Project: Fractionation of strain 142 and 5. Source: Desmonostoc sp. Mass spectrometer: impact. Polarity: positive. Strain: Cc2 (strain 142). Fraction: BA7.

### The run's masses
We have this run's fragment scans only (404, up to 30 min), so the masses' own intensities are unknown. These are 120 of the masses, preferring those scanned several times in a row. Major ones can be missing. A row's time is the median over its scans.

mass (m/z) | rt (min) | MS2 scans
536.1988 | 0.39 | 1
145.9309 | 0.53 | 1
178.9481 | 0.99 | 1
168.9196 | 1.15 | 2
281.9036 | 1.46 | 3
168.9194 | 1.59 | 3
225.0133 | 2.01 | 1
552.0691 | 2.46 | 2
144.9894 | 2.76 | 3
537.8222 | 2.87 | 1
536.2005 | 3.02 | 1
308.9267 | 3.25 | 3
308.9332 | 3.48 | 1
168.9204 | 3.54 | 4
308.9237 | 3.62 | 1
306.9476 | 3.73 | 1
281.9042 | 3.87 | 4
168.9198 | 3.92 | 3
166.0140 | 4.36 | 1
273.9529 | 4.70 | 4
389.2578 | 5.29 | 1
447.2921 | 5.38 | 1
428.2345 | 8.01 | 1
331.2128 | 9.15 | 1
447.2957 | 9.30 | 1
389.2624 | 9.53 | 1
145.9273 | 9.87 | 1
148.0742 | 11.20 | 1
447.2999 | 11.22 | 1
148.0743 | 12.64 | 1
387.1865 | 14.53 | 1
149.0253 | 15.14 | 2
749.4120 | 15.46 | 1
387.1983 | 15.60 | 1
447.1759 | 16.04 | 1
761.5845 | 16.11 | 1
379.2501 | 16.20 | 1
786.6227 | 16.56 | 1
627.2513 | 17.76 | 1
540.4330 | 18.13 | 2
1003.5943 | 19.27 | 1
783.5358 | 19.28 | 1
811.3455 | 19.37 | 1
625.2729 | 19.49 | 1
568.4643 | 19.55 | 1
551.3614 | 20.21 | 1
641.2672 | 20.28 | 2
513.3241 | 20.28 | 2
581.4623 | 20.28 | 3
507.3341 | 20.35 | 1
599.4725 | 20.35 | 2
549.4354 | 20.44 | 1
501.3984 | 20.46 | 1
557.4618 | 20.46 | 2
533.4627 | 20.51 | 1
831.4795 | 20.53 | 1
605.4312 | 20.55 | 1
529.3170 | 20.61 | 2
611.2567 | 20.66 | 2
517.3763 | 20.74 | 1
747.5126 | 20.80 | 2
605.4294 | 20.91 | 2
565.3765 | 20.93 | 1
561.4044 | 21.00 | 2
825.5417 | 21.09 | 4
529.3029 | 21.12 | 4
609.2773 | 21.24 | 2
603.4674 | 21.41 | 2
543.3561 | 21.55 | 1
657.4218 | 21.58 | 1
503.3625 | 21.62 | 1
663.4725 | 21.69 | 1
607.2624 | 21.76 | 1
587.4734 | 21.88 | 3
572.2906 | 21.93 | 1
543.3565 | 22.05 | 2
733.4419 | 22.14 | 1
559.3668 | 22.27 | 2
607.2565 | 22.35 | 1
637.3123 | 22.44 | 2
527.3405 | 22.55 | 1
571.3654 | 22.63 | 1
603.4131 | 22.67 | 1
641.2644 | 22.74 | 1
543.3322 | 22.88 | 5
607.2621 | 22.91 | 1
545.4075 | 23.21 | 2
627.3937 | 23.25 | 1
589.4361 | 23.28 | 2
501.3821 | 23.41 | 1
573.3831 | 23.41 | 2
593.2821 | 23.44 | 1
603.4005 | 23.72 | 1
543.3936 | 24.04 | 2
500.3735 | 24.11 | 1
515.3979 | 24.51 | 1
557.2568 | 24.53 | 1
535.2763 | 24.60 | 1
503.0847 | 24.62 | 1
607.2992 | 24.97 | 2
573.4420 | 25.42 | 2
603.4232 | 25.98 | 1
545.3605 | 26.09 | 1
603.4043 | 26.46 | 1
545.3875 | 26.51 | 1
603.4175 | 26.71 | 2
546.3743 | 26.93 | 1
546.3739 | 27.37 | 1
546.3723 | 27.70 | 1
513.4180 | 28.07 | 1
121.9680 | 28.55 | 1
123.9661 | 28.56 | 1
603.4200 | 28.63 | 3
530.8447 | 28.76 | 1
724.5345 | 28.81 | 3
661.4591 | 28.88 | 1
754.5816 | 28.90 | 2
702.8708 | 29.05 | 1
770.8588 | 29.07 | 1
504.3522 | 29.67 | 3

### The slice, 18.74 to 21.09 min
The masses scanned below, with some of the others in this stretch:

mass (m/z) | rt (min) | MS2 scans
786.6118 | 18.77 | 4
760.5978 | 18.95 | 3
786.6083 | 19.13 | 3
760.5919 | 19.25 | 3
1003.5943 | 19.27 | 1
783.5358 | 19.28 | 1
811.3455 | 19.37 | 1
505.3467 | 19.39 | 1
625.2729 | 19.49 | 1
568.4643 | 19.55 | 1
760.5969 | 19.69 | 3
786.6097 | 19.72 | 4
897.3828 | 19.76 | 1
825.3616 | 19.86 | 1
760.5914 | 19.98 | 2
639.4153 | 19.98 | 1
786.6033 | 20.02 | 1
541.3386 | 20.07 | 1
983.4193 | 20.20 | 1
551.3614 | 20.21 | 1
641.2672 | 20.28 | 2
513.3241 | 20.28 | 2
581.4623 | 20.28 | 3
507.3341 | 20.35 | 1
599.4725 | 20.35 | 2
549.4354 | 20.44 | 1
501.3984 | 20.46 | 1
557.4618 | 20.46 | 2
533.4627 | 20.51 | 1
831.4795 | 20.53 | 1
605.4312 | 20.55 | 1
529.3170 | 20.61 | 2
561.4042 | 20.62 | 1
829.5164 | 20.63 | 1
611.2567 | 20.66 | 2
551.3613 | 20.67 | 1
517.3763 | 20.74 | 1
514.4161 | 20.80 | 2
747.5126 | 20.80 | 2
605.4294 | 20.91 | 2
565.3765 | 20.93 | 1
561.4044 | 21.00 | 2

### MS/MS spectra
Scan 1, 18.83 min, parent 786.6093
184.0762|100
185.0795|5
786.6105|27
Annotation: Ion formula C44H85NO8P+; adduct and structure open.

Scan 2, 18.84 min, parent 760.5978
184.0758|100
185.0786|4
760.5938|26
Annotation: C42H83NO8P+; most likely C42H82NO8P as [M+H]+. No structure assigned. This scan alone may not settle the call.

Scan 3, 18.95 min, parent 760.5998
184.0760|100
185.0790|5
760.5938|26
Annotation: A weak lead: SM 36:3;O3, C41H79N2O7P, [M+NH4]+.

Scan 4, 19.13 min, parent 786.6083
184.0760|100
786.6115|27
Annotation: Ion formula C44H85NO8P+; adduct and structure open.

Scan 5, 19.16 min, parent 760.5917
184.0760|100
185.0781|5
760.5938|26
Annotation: C42H83NO8P+; most likely C42H82NO8P as [M+H]+. No structure assigned.

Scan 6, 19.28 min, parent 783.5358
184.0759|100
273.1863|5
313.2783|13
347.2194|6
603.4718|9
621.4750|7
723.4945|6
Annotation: Likely the lipid PC 34:6;O (C42H72NO9P, [M+NH4]+).
Annotated peaks: m/z 273.1863 C18H25O2+; m/z 603.4718 C36H64N2O3P+; m/z 723.4945 C41H72O8P+ (CH4N2O lost)

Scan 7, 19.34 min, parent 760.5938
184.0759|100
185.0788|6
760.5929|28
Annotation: C42H83NO8P+; most likely C42H82NO8P as [M+H]+. No structure assigned. Class: Glycerophospholipids.

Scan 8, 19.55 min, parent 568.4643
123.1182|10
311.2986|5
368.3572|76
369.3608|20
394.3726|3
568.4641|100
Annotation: C33H62NO6+; most likely C33H61NO6 as [M+H]+. No structure assigned.
Annotated peaks: m/z 123.1182 C9H15+; m/z 311.2986 C20H39O2+; m/z 368.3572 C23H46NO2+; m/z 394.3726 C25H48NO2+; m/z 568.4641 C33H62NO6+ (precursor)
Ranked candidates for C33H61NO6 [M+H]+: 0.22 CCCCCCCCCCCCCCCCCC(=O)OCCN1C(C)(C)CC(OC(=O)CCC(=O)O)CC1(C)C (in silico); 0.78 none of these

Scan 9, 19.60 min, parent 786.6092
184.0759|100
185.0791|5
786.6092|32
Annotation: Ion formula C44H85NO8P+; adduct and structure open.

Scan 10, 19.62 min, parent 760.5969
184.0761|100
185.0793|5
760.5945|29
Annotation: C42H83NO8P+; most likely C42H82NO8P as [M+H]+. No structure assigned. This scan alone may not settle the call.

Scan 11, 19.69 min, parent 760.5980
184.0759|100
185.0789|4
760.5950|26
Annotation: C42H83NO8P+; most likely C42H82NO8P as [M+H]+. No structure assigned. This scan alone may not settle the call.

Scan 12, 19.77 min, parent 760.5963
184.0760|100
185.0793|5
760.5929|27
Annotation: C42H83NO8P+; most likely C42H82NO8P as [M+H]+. No structure assigned.

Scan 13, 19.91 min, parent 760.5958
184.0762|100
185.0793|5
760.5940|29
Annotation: C42H83NO8P+; most likely C42H82NO8P as [M+H]+. No structure assigned. Class: Glycerophospholipids. This scan alone may not settle the call.

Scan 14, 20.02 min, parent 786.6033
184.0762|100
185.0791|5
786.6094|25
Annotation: Best ion formula, uncertain: C44H85NO8P+. This scan alone may not settle the call.

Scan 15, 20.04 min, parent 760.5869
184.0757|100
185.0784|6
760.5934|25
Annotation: Likely the lipid PC 34:1 (C42H82NO8P, [M+H]+).

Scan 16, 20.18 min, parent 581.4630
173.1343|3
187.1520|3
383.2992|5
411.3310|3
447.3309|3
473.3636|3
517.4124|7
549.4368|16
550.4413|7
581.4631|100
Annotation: Losses from the precursor: CH4O to 549.4368. No confident formula. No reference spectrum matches.

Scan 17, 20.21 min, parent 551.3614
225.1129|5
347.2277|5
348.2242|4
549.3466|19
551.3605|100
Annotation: Best ion formula, uncertain: C29H52NaO8+. This ion alone may not settle the call.

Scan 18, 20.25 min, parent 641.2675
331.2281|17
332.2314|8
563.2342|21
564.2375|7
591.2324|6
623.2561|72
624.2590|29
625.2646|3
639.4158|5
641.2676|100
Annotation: Losses from the precursor: H2O to 623.2561. Formula candidates: C35H37N4O8+ 0.20. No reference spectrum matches.

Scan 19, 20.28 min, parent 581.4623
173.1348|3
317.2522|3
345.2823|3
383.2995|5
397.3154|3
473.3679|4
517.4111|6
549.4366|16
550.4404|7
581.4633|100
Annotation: Losses from the precursor: CH4O to 549.4366. Formula candidates: C38H61O4+ 0.41. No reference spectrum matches.

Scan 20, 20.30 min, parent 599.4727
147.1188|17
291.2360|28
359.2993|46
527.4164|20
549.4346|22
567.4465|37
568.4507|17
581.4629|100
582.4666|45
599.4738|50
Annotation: Best ion formula, uncertain: C38H63O5+.
Annotated peaks: m/z 147.1188 C11H15+; m/z 291.2360 C19H31O2+; m/z 359.2993 C24H39O2+; m/z 527.4164 C34H55O4+ (C4H8O lost); m/z 549.4346 C37H57O3+; m/z 567.4465 C37H59O4+ (CH4O lost); m/z 581.4629 C38H61O4+ (H2O lost); m/z 599.4738 C38H63O5+ (precursor)

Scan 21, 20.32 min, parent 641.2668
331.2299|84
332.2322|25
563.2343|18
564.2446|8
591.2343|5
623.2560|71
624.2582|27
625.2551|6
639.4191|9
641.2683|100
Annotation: Losses from the precursor: H2O to 623.2560. Formula candidates: C38H38N2NaO6+ 0.26; C34H42ClN2O8+ 0.13. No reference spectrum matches.

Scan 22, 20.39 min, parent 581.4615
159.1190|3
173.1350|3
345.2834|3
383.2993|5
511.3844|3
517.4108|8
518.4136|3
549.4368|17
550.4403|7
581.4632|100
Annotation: Losses from the precursor: CH4O to 549.4368. Formula candidates: C38H61O4+ 0.49. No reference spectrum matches.

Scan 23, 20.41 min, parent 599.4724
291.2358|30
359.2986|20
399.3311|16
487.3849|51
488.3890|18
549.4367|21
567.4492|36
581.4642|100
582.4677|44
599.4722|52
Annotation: Best ion formula, uncertain: C38H63O5+.
Annotated peaks: m/z 291.2358 C19H31O2+; m/z 359.2986 C24H39O2+; m/z 399.3311 C27H43O2+; m/z 487.3849 C31H51O4+; m/z 549.4367 C37H57O3+; m/z 567.4492 C37H59O4+ (CH4O lost); m/z 581.4642 C38H61O4+ (H2O lost); m/z 599.4722 C38H63O5+ (precursor)

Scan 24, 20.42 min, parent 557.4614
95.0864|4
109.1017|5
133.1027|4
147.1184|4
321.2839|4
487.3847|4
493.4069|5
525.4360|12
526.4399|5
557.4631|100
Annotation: Losses from the precursor: CH4O to 525.4360. Formula candidates: C36H61O4+ 0.62. Under C36H61O4+: peaks explained: 525.4360 C35H57O3+, 493.4069 C34H53O2+, 487.3847 C31H51O4+, 321.2839 C21H37O2+, 147.1184 C11H15+, 133.1027 C10H13+, 109.1017 C8H13+, 95.0864 C7H11+. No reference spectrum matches.

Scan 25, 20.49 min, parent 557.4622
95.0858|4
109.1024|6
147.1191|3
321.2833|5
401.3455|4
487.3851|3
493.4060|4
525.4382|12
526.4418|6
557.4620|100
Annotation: Losses from the precursor: CH4O to 525.4382. By mass alone: 109.1024 C8H13+. Formula candidates: C36H61O4+ 0.47. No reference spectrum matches.

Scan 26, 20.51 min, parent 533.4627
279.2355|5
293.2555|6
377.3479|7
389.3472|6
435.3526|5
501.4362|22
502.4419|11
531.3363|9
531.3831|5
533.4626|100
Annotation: Losses from the precursor: CH4O to 501.4362. No confident formula. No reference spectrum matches.

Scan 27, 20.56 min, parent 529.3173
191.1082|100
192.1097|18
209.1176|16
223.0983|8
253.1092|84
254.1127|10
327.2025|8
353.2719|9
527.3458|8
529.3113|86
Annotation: Formula candidates: C24H50O10P+ 0.26. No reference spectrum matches.

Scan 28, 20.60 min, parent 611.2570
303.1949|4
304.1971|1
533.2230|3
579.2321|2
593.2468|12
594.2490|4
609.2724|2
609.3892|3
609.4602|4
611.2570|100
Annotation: Losses from the precursor: H2O to 593.2468, CH4O to 579.2321. Formula candidates: C30H43O11S+ 0.12. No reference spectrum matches.

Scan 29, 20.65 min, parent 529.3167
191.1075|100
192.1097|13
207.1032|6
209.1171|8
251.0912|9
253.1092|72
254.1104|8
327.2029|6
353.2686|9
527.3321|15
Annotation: Formula candidates: C24H50O10P+ 0.18. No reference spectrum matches.

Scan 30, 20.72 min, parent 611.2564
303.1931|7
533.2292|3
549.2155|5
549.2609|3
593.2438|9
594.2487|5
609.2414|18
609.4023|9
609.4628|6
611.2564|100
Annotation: Losses from the precursor: H2O to 593.2438. No confident formula. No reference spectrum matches.

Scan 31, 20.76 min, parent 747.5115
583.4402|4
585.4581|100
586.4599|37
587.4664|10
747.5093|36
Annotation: Losses from the precursor: C6H10O5 to 585.4581. Formula candidates: C43H71O10+ 0.54. Top candidate: [M+H]+ of C43H70O10. Under C43H71O10+: assigned ions: 587.4664 C37H63O5+, 585.4581 C37H61O5+. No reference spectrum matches.

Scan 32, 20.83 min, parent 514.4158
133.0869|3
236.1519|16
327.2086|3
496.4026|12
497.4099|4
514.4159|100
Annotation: Best ion formula, uncertain: C29H56NO6+.
Annotated peaks: m/z 236.1519 C10H22NO5+; m/z 496.4026 C29H54NO5+ (H2O lost); m/z 514.4159 C29H56NO6+ (precursor)

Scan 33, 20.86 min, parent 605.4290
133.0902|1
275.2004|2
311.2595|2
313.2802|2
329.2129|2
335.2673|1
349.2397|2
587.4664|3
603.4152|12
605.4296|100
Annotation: Best ion formula, uncertain: C30H62NaO10+. This scan alone may not settle the call.

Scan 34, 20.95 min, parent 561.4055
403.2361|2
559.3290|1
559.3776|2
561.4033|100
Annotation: Best ion formula, uncertain: C28H58NaO9+. This ion alone may not settle the call.

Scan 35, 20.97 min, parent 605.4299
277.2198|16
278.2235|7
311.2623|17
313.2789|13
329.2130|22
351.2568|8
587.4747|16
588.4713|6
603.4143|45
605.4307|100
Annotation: Best ion formula, uncertain: C30H62NaO10+. This scan alone may not settle the call.

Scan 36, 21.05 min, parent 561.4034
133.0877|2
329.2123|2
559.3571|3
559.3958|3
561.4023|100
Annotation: Best ion formula, uncertain: C28H58NaO9+. This ion alone may not settle the call.

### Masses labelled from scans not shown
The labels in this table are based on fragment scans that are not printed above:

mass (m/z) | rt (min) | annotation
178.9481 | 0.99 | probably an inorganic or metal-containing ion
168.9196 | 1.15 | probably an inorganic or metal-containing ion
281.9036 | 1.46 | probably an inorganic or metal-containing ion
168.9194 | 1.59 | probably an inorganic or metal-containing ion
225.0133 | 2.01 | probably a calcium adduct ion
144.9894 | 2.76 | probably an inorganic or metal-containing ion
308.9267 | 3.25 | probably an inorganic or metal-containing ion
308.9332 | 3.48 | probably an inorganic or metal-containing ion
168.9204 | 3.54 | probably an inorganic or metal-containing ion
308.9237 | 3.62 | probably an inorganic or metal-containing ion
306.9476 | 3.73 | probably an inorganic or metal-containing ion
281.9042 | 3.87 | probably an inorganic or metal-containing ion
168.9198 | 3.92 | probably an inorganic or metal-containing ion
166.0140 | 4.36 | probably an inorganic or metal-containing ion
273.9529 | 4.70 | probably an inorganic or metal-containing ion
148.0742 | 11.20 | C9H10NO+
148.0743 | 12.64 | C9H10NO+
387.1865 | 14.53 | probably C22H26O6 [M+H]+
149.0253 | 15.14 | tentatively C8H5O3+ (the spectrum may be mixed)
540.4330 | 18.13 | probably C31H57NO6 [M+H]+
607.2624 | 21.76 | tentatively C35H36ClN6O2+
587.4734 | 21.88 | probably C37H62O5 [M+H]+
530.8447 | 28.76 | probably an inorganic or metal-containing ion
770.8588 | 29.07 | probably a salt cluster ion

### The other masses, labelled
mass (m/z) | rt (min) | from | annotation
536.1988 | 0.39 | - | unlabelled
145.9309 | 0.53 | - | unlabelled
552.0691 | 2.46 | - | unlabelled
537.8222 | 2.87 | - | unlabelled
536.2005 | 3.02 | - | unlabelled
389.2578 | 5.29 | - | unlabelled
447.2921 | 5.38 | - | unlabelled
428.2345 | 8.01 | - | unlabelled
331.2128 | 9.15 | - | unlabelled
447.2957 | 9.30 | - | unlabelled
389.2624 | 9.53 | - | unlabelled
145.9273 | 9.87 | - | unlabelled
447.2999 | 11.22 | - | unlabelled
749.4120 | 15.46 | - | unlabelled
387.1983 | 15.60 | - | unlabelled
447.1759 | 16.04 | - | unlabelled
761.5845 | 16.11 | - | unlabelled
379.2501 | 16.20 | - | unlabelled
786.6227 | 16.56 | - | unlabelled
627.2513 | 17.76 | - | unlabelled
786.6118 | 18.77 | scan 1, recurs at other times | C44H85NO8P+ (perhaps background, or a peak's tail)
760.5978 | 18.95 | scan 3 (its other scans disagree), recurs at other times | tentatively SM 36:3;O3, C41H79N2O7P [M+NH4]+ (perhaps background, or a peak's tail)
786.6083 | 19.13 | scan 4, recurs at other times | C44H85NO8P+ (perhaps background, or a peak's tail)
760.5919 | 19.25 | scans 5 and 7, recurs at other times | probably C42H82NO8P [M+H]+ (perhaps background, or a peak's tail)
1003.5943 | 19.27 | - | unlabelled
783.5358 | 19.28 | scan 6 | likely PC 34:6;O, C42H72NO9P [M+NH4]+
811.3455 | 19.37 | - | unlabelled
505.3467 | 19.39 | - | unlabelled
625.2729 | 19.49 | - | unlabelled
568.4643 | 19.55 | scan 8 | probably C33H61NO6 [M+H]+
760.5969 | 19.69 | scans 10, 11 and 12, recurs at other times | probably C42H82NO8P [M+H]+ (perhaps background, or a peak's tail)
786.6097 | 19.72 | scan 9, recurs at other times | C44H85NO8P+ (perhaps background, or a peak's tail)
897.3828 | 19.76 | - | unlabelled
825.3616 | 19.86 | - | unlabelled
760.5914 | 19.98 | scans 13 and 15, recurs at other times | likely PC 34:1, C42H82NO8P [M+H]+ (perhaps background, or a peak's tail)
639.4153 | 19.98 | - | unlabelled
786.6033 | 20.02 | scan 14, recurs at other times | tentatively C44H85NO8P+ (perhaps background, or a peak's tail)
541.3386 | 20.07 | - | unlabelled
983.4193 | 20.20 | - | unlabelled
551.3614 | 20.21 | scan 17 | tentatively C29H52NaO8+
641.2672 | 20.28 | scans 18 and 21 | unlabelled
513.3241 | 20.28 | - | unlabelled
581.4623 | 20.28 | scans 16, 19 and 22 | unlabelled
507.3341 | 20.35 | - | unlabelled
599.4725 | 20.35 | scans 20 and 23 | tentatively C38H63O5+
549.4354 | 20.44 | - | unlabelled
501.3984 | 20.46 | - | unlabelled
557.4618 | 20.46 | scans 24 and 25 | unlabelled
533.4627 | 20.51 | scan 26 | unlabelled
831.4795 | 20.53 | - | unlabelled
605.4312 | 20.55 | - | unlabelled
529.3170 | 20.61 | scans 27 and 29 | unlabelled
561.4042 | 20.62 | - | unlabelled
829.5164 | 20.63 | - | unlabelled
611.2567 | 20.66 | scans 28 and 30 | unlabelled
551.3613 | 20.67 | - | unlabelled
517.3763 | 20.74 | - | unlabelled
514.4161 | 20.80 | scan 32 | tentatively C29H56NO6+
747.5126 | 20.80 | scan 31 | unlabelled
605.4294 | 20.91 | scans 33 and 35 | tentatively C30H62NaO10+
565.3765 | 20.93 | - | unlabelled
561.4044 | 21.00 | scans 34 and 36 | tentatively C28H58NaO9+
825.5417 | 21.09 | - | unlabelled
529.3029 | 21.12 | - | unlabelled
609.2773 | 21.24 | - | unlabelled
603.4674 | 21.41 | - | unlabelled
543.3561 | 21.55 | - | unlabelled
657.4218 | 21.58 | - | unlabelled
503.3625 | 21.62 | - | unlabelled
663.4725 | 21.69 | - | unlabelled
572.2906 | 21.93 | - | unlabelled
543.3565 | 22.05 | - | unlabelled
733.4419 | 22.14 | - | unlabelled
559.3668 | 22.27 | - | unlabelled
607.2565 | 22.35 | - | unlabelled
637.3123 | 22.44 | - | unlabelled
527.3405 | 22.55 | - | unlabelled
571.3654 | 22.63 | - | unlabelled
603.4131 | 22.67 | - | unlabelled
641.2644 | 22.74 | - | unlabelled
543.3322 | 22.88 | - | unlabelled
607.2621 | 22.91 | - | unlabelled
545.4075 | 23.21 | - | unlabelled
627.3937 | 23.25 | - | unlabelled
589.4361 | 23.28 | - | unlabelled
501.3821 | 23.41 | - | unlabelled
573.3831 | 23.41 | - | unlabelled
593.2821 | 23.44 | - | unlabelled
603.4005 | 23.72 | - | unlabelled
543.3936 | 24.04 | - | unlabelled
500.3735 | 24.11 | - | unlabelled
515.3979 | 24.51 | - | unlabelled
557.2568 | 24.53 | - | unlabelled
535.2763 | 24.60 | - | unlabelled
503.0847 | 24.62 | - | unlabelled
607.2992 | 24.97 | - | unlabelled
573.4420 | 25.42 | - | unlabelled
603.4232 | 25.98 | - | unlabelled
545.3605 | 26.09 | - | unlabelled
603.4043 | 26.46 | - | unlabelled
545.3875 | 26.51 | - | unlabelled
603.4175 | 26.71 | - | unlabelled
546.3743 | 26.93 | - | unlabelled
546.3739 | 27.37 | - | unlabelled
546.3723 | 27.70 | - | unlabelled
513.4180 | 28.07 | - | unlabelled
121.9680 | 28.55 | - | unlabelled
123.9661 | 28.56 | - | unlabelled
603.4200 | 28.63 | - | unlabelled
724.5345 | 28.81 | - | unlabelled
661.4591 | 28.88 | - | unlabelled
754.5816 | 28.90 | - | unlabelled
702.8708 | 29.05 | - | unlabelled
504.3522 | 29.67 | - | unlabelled